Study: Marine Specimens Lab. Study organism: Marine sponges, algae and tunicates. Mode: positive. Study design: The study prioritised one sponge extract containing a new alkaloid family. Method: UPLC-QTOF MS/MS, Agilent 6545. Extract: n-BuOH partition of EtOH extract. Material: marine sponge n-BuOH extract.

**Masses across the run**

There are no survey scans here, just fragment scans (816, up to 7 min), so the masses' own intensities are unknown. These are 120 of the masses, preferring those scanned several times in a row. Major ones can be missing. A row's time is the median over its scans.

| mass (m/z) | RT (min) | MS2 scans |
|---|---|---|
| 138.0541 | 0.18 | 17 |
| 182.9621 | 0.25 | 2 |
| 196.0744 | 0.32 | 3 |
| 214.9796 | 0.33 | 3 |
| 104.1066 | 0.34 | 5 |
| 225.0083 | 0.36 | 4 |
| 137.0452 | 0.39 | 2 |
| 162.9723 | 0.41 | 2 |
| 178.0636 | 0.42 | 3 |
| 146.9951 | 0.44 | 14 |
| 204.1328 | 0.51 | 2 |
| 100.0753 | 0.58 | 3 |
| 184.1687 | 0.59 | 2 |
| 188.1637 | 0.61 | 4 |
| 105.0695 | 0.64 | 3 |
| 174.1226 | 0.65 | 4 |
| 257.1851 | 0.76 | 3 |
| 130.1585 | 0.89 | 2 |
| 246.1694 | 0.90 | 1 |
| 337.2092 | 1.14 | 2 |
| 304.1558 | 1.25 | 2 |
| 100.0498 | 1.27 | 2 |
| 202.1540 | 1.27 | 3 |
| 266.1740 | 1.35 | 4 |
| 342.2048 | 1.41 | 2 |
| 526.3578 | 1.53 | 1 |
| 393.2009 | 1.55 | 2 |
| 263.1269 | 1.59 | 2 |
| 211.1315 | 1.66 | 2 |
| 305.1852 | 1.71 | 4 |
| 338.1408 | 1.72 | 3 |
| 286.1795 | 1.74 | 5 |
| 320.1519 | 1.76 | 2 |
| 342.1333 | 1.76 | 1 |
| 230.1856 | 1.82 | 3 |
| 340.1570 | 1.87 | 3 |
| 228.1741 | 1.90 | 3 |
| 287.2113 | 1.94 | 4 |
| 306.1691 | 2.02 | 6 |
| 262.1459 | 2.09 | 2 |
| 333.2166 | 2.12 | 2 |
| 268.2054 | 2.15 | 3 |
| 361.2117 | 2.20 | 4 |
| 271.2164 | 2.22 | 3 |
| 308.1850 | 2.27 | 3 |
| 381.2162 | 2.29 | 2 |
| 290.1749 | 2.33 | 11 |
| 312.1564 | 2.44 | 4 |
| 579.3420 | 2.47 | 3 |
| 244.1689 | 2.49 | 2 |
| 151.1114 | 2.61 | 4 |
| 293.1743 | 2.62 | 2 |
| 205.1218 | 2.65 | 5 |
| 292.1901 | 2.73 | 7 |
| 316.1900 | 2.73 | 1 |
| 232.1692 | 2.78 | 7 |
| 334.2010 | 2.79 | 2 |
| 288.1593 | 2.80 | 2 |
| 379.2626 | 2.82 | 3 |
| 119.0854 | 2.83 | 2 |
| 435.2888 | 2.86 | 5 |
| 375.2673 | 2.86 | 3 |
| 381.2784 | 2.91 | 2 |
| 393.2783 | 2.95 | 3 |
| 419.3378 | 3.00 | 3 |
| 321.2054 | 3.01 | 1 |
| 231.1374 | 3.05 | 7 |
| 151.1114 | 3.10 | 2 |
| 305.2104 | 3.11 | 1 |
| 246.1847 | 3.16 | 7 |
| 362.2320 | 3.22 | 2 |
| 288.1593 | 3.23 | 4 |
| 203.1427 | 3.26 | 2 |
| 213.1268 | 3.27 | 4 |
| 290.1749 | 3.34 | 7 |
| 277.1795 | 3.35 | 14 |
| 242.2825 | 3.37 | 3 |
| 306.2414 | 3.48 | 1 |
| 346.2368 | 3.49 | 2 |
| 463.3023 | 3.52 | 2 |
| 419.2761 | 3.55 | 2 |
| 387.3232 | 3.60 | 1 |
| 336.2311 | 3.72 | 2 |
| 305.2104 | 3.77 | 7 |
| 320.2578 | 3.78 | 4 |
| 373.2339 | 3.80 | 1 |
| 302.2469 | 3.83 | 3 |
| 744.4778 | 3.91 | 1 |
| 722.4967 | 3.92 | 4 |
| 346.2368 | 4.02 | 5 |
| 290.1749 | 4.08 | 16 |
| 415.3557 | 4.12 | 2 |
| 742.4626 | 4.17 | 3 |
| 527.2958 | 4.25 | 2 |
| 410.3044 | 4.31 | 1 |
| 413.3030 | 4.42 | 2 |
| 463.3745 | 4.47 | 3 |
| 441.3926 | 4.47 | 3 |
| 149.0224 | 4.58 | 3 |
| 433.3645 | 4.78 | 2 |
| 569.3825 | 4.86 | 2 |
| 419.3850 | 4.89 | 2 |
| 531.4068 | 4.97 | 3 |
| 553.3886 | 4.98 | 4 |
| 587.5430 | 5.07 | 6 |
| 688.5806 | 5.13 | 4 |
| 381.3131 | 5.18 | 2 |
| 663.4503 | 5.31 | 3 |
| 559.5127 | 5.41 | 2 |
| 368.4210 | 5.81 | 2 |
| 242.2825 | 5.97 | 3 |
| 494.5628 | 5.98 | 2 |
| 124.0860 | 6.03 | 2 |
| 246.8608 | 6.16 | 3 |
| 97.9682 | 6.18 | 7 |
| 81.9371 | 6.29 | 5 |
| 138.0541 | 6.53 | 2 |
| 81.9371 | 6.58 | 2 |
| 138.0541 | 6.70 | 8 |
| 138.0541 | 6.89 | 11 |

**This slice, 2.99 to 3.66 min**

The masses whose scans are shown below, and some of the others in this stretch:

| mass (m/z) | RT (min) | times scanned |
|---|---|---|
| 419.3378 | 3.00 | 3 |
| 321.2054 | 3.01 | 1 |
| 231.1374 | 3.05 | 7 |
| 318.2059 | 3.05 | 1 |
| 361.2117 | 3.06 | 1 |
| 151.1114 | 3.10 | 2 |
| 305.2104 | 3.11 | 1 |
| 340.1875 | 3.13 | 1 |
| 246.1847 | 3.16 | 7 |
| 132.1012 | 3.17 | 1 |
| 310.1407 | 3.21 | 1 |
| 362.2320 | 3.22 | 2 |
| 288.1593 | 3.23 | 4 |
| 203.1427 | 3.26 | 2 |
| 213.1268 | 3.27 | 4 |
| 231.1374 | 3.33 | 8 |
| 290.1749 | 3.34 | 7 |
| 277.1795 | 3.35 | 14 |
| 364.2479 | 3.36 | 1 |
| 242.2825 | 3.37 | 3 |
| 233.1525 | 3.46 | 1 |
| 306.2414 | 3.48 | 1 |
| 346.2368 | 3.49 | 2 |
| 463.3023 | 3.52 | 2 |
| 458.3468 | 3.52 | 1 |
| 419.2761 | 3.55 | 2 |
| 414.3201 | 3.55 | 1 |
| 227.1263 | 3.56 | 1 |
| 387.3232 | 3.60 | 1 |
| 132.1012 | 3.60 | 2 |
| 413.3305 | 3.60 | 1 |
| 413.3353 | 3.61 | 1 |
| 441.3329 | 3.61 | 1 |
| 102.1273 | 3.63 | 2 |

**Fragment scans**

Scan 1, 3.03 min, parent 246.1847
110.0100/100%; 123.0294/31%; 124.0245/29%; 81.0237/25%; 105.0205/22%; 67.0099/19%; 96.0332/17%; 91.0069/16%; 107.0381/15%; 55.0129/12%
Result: No annotation.

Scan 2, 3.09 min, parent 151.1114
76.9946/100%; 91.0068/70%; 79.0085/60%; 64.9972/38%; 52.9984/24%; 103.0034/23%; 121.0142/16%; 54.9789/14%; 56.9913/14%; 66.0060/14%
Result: Tentative composition C10H15O+. This ion alone may not settle the call. Some main peaks are unassigned, so the spectrum may be mixed.

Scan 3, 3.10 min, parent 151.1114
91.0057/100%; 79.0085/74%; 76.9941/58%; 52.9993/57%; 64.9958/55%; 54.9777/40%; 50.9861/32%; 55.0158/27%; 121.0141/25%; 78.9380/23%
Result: Tentative composition C10H15O+. This ion alone may not settle the call. Some main peaks are unassigned, so the spectrum may be mixed.

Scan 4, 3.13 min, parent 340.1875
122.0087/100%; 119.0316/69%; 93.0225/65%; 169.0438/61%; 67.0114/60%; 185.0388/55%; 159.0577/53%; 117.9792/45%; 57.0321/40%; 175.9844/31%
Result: Tentative composition C19H27NNaO3+. This ion alone may not settle the call. Some main peaks are unassigned, so the spectrum may be mixed.

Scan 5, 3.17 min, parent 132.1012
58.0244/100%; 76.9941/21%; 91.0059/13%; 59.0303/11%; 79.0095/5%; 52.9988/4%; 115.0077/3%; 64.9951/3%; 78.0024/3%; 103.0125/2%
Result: Tentative composition C6H14NO2+. Some main peaks are unassigned, so the spectrum may be mixed.

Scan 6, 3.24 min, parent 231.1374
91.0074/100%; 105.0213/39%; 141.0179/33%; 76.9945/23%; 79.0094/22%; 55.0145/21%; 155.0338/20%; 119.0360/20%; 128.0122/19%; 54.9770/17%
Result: Composition C15H19O2+; not identified further. This scan alone may not settle the call. Some main peaks are unassigned, so the spectrum may be mixed.

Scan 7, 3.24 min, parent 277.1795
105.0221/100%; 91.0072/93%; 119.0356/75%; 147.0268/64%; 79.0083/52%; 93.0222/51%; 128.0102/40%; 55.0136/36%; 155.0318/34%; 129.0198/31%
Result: Composition C17H25O3+; not identified further. This scan alone may not settle the call. Some main peaks are unassigned, so the spectrum may be mixed.

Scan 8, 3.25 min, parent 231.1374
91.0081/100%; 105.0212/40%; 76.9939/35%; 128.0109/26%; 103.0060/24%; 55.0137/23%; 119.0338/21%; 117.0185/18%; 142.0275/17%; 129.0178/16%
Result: Composition C15H19O2+; not identified further. This scan alone may not settle the call. Some main peaks are unassigned, so the spectrum may be mixed.

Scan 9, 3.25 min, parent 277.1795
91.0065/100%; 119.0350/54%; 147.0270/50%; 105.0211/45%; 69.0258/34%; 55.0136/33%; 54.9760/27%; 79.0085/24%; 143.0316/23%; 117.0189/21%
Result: Composition C17H25O3+; not identified further. This scan alone may not settle the call. Some main peaks are unassigned, so the spectrum may be mixed.

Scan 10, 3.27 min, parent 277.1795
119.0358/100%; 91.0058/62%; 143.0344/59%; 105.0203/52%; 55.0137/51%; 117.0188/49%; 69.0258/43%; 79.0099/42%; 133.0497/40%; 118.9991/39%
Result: Composition C17H25O3+; not identified further. This scan alone may not settle the call. Some main peaks are unassigned, so the spectrum may be mixed.

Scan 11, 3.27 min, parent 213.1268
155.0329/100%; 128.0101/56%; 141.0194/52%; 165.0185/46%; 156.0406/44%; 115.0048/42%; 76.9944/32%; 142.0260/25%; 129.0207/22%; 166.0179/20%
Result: Tentative composition C15H17O+. This ion alone may not settle the call. Some main peaks are unassigned, so the spectrum may be mixed.

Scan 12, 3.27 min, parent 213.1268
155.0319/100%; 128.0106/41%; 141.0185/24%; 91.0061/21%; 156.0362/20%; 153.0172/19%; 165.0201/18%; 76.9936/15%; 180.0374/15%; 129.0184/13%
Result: Tentative composition C15H17O+. This ion alone may not settle the call. Some main peaks are unassigned, so the spectrum may be mixed.

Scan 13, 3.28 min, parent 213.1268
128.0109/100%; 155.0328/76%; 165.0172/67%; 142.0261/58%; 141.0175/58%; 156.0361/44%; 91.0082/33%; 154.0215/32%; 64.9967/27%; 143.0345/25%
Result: Tentative composition C15H17O+. This ion alone may not settle the call. Some main peaks are unassigned, so the spectrum may be mixed.

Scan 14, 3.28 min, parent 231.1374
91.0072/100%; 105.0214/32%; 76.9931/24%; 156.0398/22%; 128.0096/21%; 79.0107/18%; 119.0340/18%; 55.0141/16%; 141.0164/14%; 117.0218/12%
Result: Composition C15H19O2+; not identified further. This scan alone may not settle the call. Some main peaks are unassigned, so the spectrum may be mixed.

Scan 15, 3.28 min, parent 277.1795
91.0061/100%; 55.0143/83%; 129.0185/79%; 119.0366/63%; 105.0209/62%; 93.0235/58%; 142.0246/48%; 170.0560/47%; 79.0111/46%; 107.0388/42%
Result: Composition C17H25O3+; not identified further. This scan alone may not settle the call. Some main peaks are unassigned, so the spectrum may be mixed.

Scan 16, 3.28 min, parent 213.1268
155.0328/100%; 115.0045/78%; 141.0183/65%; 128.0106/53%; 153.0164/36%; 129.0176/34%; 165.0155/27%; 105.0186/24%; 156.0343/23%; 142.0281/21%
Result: Tentative composition C15H17O+. This ion alone may not settle the call. Some main peaks are unassigned, so the spectrum may be mixed.

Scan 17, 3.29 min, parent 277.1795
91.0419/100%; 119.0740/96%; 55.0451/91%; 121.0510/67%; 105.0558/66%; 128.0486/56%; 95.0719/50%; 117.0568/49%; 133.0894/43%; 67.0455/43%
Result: Composition C17H25O3+; not identified further. This scan alone may not settle the call. Some main peaks are unassigned, so the spectrum may be mixed.

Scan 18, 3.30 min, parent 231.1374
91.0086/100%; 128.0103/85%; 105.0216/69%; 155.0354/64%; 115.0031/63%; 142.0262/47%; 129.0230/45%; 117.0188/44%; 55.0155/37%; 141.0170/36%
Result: Composition C15H19O2+; not identified further. This scan alone may not settle the call. Some main peaks are unassigned, so the spectrum may be mixed.

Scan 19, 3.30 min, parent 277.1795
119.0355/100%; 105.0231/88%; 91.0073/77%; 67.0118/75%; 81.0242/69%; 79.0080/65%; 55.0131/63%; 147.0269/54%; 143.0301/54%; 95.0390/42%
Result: Composition C17H25O3+; not identified further. This scan alone may not settle the call. Some main peaks are unassigned, so the spectrum may be mixed.

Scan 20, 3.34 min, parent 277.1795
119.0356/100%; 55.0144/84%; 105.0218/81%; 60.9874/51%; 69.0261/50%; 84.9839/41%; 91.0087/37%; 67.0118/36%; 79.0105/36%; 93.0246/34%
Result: Composition C17H25O3+; not identified further. This scan alone may not settle the call. Some main peaks are unassigned, so the spectrum may be mixed.

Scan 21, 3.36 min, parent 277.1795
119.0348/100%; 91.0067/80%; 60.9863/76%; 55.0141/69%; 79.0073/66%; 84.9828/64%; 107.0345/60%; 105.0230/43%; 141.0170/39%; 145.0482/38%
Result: Composition C17H25O3+; not identified further. This scan alone may not settle the call. Some main peaks are unassigned, so the spectrum may be mixed.

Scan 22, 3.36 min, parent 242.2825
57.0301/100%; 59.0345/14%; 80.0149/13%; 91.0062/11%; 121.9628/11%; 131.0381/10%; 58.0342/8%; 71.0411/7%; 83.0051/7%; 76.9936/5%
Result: Tentative composition C16H36N+. This scan alone may not settle the call. Some main peaks are unassigned, so the spectrum may be mixed.

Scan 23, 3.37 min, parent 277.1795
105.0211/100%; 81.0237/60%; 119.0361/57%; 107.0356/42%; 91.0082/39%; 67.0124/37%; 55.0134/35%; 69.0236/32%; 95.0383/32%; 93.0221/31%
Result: Composition C17H25O3+; not identified further. This scan alone may not settle the call. Some main peaks are unassigned, so the spectrum may be mixed.

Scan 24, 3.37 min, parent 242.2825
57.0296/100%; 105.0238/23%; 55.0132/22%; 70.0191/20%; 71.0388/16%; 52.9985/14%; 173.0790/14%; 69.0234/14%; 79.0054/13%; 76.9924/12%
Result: Tentative composition C16H36N+. This scan alone may not settle the call. Some main peaks are unassigned, so the spectrum may be mixed.

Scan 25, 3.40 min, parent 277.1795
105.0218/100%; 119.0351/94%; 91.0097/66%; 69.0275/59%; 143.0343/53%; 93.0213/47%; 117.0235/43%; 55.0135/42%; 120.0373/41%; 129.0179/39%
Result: Composition C17H25O3+; not identified further. This scan alone may not settle the call. Some main peaks are unassigned, so the spectrum may be mixed.

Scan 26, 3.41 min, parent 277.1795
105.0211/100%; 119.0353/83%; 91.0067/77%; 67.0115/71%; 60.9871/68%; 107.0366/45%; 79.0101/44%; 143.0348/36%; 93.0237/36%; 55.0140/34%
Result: Composition C17H25O3+; not identified further. This scan alone may not settle the call. Some main peaks are unassigned, so the spectrum may be mixed.

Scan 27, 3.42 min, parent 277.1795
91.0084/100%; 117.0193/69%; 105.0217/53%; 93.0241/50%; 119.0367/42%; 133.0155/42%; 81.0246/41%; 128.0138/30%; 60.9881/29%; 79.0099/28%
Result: Composition C17H25O3+; not identified further. This scan alone may not settle the call. Some main peaks are unassigned, so the spectrum may be mixed.

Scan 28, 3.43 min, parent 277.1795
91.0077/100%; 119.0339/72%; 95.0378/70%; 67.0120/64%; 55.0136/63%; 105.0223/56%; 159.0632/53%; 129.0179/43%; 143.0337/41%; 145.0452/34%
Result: Composition C17H25O3+; not identified further. This scan alone may not settle the call. Some main peaks are unassigned, so the spectrum may be mixed.

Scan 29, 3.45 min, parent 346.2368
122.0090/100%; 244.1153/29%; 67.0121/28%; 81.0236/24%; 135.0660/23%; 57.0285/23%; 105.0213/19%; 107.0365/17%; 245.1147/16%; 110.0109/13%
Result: Tentative composition C21H32NO3+. Some main peaks are unassigned, so the spectrum may be mixed.

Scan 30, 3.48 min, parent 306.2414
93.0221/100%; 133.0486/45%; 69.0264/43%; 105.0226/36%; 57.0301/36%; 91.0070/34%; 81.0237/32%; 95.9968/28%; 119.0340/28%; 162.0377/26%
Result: Tentative composition C19H32NO2+. Some main peaks are unassigned, so the spectrum may be mixed.

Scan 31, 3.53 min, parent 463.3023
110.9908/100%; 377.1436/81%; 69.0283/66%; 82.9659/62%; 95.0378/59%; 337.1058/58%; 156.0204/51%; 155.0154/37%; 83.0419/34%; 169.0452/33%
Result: Tentative composition C27H43O6+. This scan alone may not settle the call.

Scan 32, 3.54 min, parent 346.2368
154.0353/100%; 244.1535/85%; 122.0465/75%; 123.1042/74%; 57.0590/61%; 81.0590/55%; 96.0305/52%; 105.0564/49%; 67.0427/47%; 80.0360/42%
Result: Unknown.

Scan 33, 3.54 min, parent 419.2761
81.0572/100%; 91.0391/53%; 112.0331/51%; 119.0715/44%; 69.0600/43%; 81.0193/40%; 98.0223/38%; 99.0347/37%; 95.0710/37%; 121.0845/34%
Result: Tentative composition C23H40NaO5+. This ion alone may not settle the call.

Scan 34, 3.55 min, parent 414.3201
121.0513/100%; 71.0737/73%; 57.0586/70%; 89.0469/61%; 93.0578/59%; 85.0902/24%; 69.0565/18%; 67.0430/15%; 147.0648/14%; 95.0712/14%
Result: Tentative composition C23H44NO5+. This scan alone may not settle the call. (p = 0.73).
Peak formulas, by exact mass:
  147.0648 C6H11O4+

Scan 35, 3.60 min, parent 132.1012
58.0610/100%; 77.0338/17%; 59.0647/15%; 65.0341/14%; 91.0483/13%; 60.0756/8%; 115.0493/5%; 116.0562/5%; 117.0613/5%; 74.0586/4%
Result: Tentative composition C6H14NO2+. This scan alone may not settle the call. Some main peaks are unassigned, so the spectrum may be mixed.

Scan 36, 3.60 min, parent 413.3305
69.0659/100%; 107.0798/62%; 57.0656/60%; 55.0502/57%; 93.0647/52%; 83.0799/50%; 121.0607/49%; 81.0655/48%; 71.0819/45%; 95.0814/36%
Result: Unassigned.

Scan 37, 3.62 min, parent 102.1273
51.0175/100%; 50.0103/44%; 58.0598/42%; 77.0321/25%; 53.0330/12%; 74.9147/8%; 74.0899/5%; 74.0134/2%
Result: Tentative composition C6H16N+. Some main peaks are unassigned, so the spectrum may be mixed.

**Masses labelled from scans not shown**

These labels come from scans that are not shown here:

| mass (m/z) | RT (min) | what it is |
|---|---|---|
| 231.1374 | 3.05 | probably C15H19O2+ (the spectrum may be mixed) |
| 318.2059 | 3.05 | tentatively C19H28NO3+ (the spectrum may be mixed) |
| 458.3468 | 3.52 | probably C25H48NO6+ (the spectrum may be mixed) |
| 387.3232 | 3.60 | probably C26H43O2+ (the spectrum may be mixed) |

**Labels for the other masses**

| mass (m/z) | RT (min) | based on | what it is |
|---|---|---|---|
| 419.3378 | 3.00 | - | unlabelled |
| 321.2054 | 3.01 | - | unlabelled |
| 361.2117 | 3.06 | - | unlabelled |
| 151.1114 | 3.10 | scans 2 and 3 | tentatively C10H15O+ (the spectrum may be mixed) |
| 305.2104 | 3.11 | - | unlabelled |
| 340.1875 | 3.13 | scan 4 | tentatively C19H27NNaO3+ (the spectrum may be mixed) |
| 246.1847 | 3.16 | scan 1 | unlabelled |
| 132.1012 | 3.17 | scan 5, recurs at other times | tentatively C6H14NO2+ (the spectrum may be mixed) (perhaps background, or a peak's tail) |
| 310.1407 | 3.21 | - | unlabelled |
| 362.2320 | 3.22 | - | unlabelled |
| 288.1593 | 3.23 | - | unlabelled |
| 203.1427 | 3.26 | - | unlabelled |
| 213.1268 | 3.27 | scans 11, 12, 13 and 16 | tentatively C15H17O+ (the spectrum may be mixed) |
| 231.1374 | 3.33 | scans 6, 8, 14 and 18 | probably C15H19O2+ (the spectrum may be mixed) |
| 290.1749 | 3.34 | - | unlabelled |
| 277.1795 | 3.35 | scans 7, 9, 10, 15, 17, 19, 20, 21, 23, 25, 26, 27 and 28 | probably C17H25O3+ (the spectrum may be mixed) |
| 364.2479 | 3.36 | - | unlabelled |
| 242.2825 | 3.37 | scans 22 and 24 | tentatively C16H36N+ (the spectrum may be mixed) |
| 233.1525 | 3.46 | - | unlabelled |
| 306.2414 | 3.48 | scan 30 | tentatively C19H32NO2+ (the spectrum may be mixed) |
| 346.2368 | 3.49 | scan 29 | tentatively C21H32NO3+ (the spectrum may be mixed) |
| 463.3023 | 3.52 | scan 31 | tentatively C27H43O6+ |
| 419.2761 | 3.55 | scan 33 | tentatively C23H40NaO5+ |
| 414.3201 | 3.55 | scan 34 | tentatively C23H44NO5+ |
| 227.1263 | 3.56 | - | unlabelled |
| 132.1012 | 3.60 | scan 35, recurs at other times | tentatively C6H14NO2+ (the spectrum may be mixed) (perhaps background, or a peak's tail) |
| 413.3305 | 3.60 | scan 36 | unlabelled |
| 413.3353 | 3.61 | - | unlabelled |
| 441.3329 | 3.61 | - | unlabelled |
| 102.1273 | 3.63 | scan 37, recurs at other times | tentatively C6H16N+ (the spectrum may be mixed) (perhaps background, or a peak's tail) |